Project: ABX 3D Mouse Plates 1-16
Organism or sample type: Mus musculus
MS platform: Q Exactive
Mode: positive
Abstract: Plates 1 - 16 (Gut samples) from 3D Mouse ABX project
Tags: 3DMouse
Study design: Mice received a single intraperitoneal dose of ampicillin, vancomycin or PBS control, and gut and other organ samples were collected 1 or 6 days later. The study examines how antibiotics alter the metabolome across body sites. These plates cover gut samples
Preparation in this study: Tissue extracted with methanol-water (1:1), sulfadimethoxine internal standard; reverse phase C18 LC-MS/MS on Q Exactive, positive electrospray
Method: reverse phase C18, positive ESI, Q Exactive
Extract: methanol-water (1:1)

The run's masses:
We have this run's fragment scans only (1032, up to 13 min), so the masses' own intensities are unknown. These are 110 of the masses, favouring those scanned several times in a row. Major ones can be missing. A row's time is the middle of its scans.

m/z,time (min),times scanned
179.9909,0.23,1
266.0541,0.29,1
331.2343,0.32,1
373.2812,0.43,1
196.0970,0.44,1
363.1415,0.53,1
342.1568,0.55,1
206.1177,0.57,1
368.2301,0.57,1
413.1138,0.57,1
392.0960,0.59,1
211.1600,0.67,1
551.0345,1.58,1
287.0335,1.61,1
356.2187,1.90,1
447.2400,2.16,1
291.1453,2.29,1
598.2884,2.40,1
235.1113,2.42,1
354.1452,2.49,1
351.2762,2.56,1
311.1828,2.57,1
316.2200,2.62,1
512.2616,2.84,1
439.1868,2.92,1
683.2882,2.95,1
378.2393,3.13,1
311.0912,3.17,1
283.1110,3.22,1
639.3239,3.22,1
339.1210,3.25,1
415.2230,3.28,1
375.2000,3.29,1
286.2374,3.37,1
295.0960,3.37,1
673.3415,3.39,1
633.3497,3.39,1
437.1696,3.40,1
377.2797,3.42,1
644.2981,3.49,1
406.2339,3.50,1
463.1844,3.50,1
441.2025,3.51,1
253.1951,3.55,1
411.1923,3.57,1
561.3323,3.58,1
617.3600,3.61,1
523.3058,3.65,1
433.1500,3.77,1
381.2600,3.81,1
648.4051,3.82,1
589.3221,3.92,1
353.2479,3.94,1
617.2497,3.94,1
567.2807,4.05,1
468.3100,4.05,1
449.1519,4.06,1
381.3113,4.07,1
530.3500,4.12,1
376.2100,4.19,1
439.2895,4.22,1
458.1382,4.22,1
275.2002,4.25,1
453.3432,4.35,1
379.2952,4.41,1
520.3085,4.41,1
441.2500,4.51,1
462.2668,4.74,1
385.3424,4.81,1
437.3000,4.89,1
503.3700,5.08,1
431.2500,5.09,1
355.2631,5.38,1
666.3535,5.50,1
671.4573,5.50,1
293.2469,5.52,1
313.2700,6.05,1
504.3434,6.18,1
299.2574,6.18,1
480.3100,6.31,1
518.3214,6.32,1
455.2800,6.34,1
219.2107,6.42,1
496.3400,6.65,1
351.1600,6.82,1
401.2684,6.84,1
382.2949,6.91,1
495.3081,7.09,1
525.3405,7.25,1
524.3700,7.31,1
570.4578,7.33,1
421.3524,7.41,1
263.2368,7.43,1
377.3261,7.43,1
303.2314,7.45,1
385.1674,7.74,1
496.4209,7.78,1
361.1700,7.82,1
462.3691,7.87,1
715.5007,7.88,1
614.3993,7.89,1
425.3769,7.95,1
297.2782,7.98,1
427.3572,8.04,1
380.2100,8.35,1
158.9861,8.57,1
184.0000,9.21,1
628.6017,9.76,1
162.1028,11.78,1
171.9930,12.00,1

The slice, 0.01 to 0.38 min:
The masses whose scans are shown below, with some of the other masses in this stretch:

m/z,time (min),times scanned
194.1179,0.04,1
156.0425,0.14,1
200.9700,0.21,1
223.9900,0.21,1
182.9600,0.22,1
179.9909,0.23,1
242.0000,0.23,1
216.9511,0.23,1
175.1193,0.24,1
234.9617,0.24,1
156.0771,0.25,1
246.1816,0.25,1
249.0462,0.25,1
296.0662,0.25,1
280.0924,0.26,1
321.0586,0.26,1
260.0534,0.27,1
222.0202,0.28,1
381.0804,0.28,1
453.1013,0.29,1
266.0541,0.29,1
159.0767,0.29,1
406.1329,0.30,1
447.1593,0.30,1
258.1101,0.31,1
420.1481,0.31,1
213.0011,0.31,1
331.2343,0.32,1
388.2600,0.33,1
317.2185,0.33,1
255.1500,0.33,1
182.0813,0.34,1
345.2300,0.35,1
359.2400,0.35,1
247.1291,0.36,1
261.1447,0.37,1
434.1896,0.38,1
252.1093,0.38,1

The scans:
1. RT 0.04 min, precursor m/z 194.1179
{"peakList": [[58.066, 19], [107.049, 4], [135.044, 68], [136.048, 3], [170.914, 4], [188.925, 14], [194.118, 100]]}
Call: Tentatively (4-carboxyphenyl)methyl-trimethylazanium, C[N+](C)(C)Cc1ccc(C(=O)O)cc1 or a related isomer (C11H16NO2, [M]+).
Chance of each structure for C11H16NO2 [M]+:
- 0.39 (4-carboxyphenyl)methyl-trimethylazanium, C[N+](C)(C)Cc1ccc(C(=O)O)cc1
- 0.03 (3-carboxyphenyl)methyl-trimethylazanium, C[N+](C)(C)Cc1cccc(C(=O)O)c1
- 0.58 none of these
Fragment ions:
- m/z 194.118 precursor
- m/z 135.044 C8H7O2+
- m/z 107.049 C7H7O+
- m/z 58.066 C3H8N+

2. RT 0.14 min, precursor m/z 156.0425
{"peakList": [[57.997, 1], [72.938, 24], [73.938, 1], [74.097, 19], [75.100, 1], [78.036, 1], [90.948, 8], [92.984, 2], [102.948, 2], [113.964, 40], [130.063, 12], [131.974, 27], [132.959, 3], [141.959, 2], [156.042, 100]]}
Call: Reads as inorganic or metal-containing ion. This scan alone may not settle the call.

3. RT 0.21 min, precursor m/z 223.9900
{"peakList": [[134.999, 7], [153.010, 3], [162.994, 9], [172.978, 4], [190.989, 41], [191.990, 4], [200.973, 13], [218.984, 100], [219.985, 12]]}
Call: Reads as metal adduct ion.

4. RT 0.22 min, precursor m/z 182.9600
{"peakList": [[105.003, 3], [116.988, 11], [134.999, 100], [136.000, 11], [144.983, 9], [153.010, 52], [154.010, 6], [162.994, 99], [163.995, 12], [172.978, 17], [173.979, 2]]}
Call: Probably not a sample metabolite as such: calcium adduct ion, CaC6H2NO2Na+.

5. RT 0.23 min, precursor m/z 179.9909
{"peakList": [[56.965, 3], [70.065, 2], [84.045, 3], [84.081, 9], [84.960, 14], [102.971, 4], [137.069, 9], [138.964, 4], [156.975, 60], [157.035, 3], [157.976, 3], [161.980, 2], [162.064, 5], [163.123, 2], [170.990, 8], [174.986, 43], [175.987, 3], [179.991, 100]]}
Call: Ion formula probably C5H3NNaO5+. Another ion of the same compound would help confirm this.

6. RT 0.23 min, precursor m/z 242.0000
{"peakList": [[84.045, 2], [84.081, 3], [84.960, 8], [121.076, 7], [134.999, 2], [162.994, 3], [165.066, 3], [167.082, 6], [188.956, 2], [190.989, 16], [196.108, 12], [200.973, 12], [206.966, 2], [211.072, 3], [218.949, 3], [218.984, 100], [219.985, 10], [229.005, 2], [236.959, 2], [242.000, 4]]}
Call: Reads as inorganic or metal-containing ion. This scan alone may not settle the call.

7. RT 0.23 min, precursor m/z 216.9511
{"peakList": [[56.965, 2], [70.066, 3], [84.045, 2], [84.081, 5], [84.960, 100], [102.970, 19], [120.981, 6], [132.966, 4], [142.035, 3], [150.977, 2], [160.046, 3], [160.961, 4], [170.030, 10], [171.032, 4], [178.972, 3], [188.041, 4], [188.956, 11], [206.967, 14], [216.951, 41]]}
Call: Reads as inorganic or metal-containing ion.

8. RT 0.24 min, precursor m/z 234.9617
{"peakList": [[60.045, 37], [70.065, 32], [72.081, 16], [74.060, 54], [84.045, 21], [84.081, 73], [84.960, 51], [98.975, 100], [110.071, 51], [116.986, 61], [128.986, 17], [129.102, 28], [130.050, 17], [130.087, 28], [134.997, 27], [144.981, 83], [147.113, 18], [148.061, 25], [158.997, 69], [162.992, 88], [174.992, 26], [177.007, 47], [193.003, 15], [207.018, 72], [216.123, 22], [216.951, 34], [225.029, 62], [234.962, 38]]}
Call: Reads as inorganic or metal-containing ion. This scan alone may not settle the call.

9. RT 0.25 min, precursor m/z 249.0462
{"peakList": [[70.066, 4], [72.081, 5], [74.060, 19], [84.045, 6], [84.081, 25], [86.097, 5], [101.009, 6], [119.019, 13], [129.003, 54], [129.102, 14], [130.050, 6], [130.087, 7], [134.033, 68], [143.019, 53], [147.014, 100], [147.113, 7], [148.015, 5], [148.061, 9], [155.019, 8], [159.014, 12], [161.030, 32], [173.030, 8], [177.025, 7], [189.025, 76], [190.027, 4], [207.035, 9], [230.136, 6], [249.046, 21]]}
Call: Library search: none. No confident formula. Precursor loses C2H4O2 to 189.025.

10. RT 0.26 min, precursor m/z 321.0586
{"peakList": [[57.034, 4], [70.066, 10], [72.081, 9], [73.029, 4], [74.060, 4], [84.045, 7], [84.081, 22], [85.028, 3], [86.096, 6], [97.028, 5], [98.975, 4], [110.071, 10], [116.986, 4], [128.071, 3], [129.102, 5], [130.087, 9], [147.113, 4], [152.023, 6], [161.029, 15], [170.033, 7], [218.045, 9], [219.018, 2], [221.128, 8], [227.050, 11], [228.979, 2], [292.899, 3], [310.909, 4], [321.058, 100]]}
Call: Reads as inorganic or metal-containing ion. This scan alone may not settle the call.

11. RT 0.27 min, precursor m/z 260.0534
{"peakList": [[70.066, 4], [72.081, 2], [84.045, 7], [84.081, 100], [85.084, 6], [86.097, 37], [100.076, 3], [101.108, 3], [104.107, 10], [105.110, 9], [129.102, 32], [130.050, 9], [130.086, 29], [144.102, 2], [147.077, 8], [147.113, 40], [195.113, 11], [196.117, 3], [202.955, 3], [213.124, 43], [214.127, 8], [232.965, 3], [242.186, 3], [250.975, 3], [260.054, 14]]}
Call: Ion formula probably C6H15NO8P+. The call may need more than this one scan.
Chance of each structure for C6H14NO8P [M+H]+:
- 0.39 glycero-3-phosphoserine, NC(COP(=O)(O)OCC(O)CO)C(=O)O
- 0.61 none of these
Fragment ions:
- m/z 260.054 precursor
- m/z 130.086 C6H12NO2+
- m/z 130.050 C5H8NO3+
- m/z 104.107 C5H14NO+
- m/z 86.097 C5H12N+
- m/z 84.081 C5H10N+
- m/z 84.045 C4H6NO+
- m/z 70.066 C4H8N+

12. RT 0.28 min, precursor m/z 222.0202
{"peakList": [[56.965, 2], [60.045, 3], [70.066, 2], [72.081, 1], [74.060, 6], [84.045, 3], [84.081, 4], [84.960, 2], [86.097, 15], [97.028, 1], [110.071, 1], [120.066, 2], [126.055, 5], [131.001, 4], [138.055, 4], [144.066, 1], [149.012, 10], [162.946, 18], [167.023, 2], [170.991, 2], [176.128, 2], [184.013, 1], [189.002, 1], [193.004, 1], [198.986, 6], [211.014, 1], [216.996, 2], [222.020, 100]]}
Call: Tentatively choline sulfate, C[N+](C)(C)CCOS(=O)(=O)[O-] (C5H13NO4S, [M+K]+). This scan alone may not settle the call.
Chance of each structure for C5H13NO4S [M+K]+:
- 0.70 choline sulfate, C[N+](C)(C)CCOS(=O)(=O)[O-]
- 0.30 none of these
Fragment ions:
- m/z 222.020 precursor
- m/z 162.946 C2H4KO4S+
- m/z 120.066 C4H10NO3+
- m/z 97.028 C5H5O2+
- m/z 86.097 C5H12N+
- m/z 84.081 C5H10N+
- m/z 84.045 C4H6NO+
- m/z 74.060 C3H8NO+
- m/z 72.081 C4H10N+
- m/z 70.066 C4H8N+
- m/z 60.045 C2H6NO+

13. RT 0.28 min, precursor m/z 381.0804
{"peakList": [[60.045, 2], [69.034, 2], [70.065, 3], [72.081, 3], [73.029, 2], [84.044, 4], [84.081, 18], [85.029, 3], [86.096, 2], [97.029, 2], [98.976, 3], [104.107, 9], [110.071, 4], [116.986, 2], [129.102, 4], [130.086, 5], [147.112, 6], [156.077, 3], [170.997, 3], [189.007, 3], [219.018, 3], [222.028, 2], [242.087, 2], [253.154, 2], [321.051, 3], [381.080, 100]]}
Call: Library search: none. No confident formula. Small ions: 110.071 C5H8N3+, 104.107 C5H14NO+, 97.029 C5H5O2+, 86.096 C5H12N+, 85.029 C4H5O2+, 84.081 C5H10N+, 84.044 C4H6NO+, 73.029 C3H5O2+, 72.081 C4H10N+, 70.065 C4H8N+, 69.034 C4H5O+, 60.045 C2H6NO+.

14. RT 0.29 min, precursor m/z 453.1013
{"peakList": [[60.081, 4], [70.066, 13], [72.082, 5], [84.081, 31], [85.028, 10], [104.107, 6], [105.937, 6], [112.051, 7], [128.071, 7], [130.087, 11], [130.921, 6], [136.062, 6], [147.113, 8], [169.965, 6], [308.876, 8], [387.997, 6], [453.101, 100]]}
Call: Likely glycerol-3-phosphoethanolamine, NCCOP(=O)(O)OCC(O)CO (C5H14NO6P, [2M+Na]+). Another ion of the same compound would help confirm this.
Fragment ions:
- m/z 453.101 precursor
- m/z 147.113 C6H15N2O2+
- m/z 136.062 C4H10NO4+
- m/z 130.087 C6H12NO2+
- m/z 128.071 C6H10NO2+
- m/z 104.107 C5H14NO+
- m/z 85.028 C4H5O2+
- m/z 84.081 C5H10N+
- m/z 72.082 C4H10N+
- m/z 70.066 C4H8N+
- m/z 60.081 C3H10N+

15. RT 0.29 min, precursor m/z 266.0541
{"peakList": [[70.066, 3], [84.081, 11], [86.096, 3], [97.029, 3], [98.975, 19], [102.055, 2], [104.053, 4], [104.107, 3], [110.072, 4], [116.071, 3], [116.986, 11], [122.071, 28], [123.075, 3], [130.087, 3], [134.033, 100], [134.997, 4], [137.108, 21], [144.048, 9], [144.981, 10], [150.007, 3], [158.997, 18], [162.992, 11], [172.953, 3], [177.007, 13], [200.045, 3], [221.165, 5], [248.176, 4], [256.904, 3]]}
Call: Likely formula C9H13N3O4 ([M+K]+, ion C9H13KN3O4+). This scan alone may not settle the call.
Chance of each structure for C9H13N3O4 [M+K]+:
- 0.23 Deoxycytidine, N=c1ccn(C2CC(O)C(CO)O2)c(O)n1
- 0.77 none of these
Fragment ions:
- m/z 137.108 C8H13N2+
- m/z 122.071 C6H8N3+
- m/z 110.072 C5H8N3+
- m/z 84.081 C5H10N+

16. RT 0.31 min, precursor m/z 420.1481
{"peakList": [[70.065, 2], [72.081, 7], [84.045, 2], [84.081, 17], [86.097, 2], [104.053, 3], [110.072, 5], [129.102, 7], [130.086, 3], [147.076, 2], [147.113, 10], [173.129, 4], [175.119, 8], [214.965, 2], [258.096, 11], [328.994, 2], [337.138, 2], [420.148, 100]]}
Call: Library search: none. Tentative formulas, best first: C22H22N5O2S+ 0.23. Precursor loses C6H10O5 to 258.096. Small ions: 147.113 C6H15N2O2+, 147.076 C5H11N2O3+, 130.086 C6H12NO2+, 129.102 C6H13N2O+, 86.097 C5H12N+, 84.081 C5H10N+, 84.045 C4H6NO+, 72.081 C4H10N+, 70.065 C4H8N+.

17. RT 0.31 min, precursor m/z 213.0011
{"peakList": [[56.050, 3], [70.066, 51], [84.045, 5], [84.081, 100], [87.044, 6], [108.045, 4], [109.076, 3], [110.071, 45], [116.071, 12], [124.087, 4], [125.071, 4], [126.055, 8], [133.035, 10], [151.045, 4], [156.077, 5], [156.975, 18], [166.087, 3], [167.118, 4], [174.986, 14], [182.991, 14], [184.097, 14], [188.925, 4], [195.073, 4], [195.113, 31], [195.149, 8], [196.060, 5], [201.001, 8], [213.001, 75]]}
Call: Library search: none. No confident formula. Precursor loses CH2O to 182.991, HPO3 to 133.035.

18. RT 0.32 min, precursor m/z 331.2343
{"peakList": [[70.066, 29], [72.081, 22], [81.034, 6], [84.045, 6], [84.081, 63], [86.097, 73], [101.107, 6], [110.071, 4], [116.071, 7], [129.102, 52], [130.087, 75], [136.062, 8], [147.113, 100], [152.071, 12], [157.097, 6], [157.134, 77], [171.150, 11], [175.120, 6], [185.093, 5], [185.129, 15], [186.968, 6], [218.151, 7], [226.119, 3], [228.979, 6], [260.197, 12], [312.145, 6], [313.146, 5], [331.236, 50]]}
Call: Tentatively alanylisoleucyllysine, CCC(C)C(NC(=O)C(C)N)C(=O)NC(CCCCN)C(=O)O or a related isomer (C15H30N4O4, [M+H]+).
Chance of each structure for C15H30N4O4 [M+H]+:
- 0.08 alanylisoleucyllysine, CCC(C)C(NC(=O)C(C)N)C(=O)NC(CCCCN)C(=O)O
- 0.06 alanylleucyllysine, CC(C)CC(NC(=O)C(C)N)C(=O)NC(CCCCN)C(=O)O
- 0.86 none of these
Fragment ions:
- m/z 331.236 precursor
- m/z 260.197 C12H26N3O3+
- m/z 218.151 C9H20N3O3+
- m/z 185.129 C9H17N2O2+
- m/z 185.093 C8H13N2O3+
- m/z 175.120 C6H15N4O2+
- m/z 171.150 C9H19N2O+
- m/z 157.134 C8H17N2O+
- m/z 157.097 C7H13N2O2+
- m/z 152.071 C8H10NO2+
- m/z 147.113 C6H15N2O2+
- m/z 130.087 C6H12NO2+
- m/z 129.102 C6H13N2O+
- m/z 116.071 C5H10NO2+
- m/z 101.107 C5H13N2+
- m/z 86.097 C5H12N+
- m/z 84.081 C5H10N+
- m/z 84.045 C4H6NO+
- m/z 81.034 C5H5O+
- m/z 72.081 C4H10N+
- m/z 70.066 C4H8N+

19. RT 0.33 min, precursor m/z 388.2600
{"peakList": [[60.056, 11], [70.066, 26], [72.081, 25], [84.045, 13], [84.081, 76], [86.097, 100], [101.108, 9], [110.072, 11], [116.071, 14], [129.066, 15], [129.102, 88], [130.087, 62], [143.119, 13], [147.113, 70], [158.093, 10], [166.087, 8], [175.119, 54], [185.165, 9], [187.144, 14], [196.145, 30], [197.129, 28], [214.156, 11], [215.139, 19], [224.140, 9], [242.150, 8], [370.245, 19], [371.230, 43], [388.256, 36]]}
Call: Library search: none. Tentative formulas, best first: C22H34N3O3+ 0.90. Top candidate: [M+H]+ of C22H33N3O3. Assuming C22H34N3O3+: fragments: 242.150 C11H20N3O3+, 224.140 C11H18N3O2+, 215.139 C10H19N2O3+, 214.156 C10H20N3O2+, 197.129 C10H17N2O2+, 196.145 C10H18N3O+, 187.144 C9H19N2O2+, 185.165 C10H21N2O+, 166.087 C9H12NO2+, 158.093 C6H12N3O2+, 147.113 C6H15N2O2+, 143.119 C7H15N2O+, 130.087 C6H12NO2+, 129.102 C6H13N2O+, 129.066 C5H9N2O2+, 116.071 C5H10NO2+, 110.072 C5H8N3+, 101.108 C5H13N2+, 86.097 C5H12N+, 84.081 C5H10N+, 84.045 C4H6NO+, 72.081 C4H10N+, 70.066 C4H8N+.

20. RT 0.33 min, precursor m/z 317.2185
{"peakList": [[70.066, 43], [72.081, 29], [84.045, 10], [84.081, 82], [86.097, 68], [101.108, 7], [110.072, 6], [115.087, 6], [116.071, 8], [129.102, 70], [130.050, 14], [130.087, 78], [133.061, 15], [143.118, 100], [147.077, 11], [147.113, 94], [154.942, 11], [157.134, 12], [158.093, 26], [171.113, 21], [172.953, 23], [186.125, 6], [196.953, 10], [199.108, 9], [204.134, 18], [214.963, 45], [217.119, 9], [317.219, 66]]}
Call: Likely formula C14H28N4O4 ([M+H]+, ion C14H29N4O4+).
Chance of each structure for C14H28N4O4 [M+H]+:
- 0.09 leucylglycyllysine, CC(C)CC(N)C(=O)NCC(=O)NC(CCCCN)C(=O)O
- 0.07 isoleucylglycyllysine, CCC(C)C(N)C(=O)NCC(=O)NC(CCCCN)C(=O)O
- 0.04 glycylisoleucyllysine, CCC(C)C(NC(=O)CN)C(=O)NC(CCCCN)C(=O)O
- 0.80 none of these
Fragment ions:
- m/z 317.219 precursor
- m/z 217.119 C9H17N2O4+
- m/z 204.134 C8H18N3O3+
- m/z 199.108 C9H15N2O3+
- m/z 186.125 C8H16N3O2+
- m/z 171.113 C8H15N2O2+
- m/z 158.093 C6H12N3O2+
- m/z 157.134 C8H17N2O+
- m/z 147.113 C6H15N2O2+
- m/z 147.077 C5H11N2O3+
- m/z 143.118 C7H15N2O+
- m/z 133.061 C4H9N2O3+
- m/z 130.087 C6H12NO2+
- m/z 130.050 C5H8NO3+
- m/z 129.102 C6H13N2O+
- m/z 116.071 C5H10NO2+
- m/z 115.087 C5H11N2O+
- m/z 110.072 C5H8N3+
- m/z 101.108 C5H13N2+
- m/z 86.097 C5H12N+
- m/z 84.081 C5H10N+
- m/z 84.045 C4H6NO+
- m/z 72.081 C4H10N+
- m/z 70.066 C4H8N+

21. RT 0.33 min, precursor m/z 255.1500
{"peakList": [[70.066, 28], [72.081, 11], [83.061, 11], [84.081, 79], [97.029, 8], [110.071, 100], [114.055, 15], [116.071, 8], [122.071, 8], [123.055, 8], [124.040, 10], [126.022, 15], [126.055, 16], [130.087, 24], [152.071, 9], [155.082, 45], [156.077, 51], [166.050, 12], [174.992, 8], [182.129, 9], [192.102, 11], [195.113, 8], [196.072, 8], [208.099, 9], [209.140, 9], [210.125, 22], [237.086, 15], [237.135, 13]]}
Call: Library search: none. No confident formula. Small ions: 123.055 C6H7N2O+, 84.081 C5H10N+, 83.061 C4H7N2+, 72.081 C4H10N+, 70.066 C4H8N+.

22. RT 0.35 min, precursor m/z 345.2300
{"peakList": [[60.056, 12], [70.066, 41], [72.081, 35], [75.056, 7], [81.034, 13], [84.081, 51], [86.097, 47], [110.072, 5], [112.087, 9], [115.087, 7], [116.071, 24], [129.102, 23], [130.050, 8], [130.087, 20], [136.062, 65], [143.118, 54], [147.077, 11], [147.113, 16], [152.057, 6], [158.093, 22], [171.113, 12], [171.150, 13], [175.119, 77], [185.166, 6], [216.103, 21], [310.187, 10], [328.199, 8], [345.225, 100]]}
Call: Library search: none. No confident formula. Small ions: 171.150 C9H19N2O+, 147.113 C6H15N2O2+, 143.118 C7H15N2O+, 130.087 C6H12NO2+, 130.050 C5H8NO3+, 129.102 C6H13N2O+, 116.071 C5H10NO2+, 115.087 C5H11N2O+, 86.097 C5H12N+, 84.081 C5H10N+, 81.034 C5H5O+, 75.056 C2H7N2O+, 72.081 C4H10N+, 70.066 C4H8N+.

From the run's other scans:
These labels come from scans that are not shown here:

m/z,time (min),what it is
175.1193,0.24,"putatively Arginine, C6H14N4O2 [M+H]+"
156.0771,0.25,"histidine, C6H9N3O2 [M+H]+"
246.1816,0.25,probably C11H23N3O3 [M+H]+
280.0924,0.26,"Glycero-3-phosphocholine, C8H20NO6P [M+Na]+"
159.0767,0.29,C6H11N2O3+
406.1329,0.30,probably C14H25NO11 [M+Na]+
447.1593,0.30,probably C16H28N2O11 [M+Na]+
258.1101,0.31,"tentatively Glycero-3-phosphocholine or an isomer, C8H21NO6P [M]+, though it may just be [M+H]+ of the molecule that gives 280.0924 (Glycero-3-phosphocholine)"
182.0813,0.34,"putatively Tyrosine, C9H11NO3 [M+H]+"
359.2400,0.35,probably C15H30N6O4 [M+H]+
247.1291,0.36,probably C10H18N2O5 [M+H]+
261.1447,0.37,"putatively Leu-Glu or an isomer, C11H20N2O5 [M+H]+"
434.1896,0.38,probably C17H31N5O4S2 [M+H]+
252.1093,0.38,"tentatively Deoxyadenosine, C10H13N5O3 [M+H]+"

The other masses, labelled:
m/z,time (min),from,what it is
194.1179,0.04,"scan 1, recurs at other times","tentatively (4-carboxyphenyl)methyl-trimethylazanium or an isomer, C11H16NO2 [M]+, usually a lab contaminant (perhaps background, or a peak's tail)"
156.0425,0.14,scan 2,probably an inorganic or metal-containing ion
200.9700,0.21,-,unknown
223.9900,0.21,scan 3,probably a metal adduct ion
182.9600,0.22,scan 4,probably a calcium adduct ion
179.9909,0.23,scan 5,tentatively C5H3NNaO5+
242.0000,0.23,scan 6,probably an inorganic or metal-containing ion
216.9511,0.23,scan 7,probably an inorganic or metal-containing ion
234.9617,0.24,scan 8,probably an inorganic or metal-containing ion
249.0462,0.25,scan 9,unknown
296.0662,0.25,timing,probably [M+K]+ of the molecule that gives 280.0924 (Glycero-3-phosphocholine)
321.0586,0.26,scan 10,probably an inorganic or metal-containing ion
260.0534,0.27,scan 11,tentatively C6H15NO8P+
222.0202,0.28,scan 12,"tentatively choline sulfate, C5H13NO4S [M+K]+"
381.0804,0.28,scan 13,unknown
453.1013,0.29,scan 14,"likely glycerol-3-phosphoethanolamine, C5H14NO6P [2M+Na]+"
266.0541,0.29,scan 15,probably C9H13N3O4 [M+K]+
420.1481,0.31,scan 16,unknown
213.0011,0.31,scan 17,unknown
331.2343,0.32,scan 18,"tentatively alanylisoleucyllysine or an isomer, C15H30N4O4 [M+H]+"
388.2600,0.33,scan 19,unknown
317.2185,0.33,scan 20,probably C14H28N4O4 [M+H]+
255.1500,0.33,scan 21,unknown
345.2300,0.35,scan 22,unknown

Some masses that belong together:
- At 0.26 min, 2 masses probably come from one molecule, Glycero-3-phosphocholine (C8H20NO6P): 280.0924 [M+Na]+ and 296.0662 [M+K]+.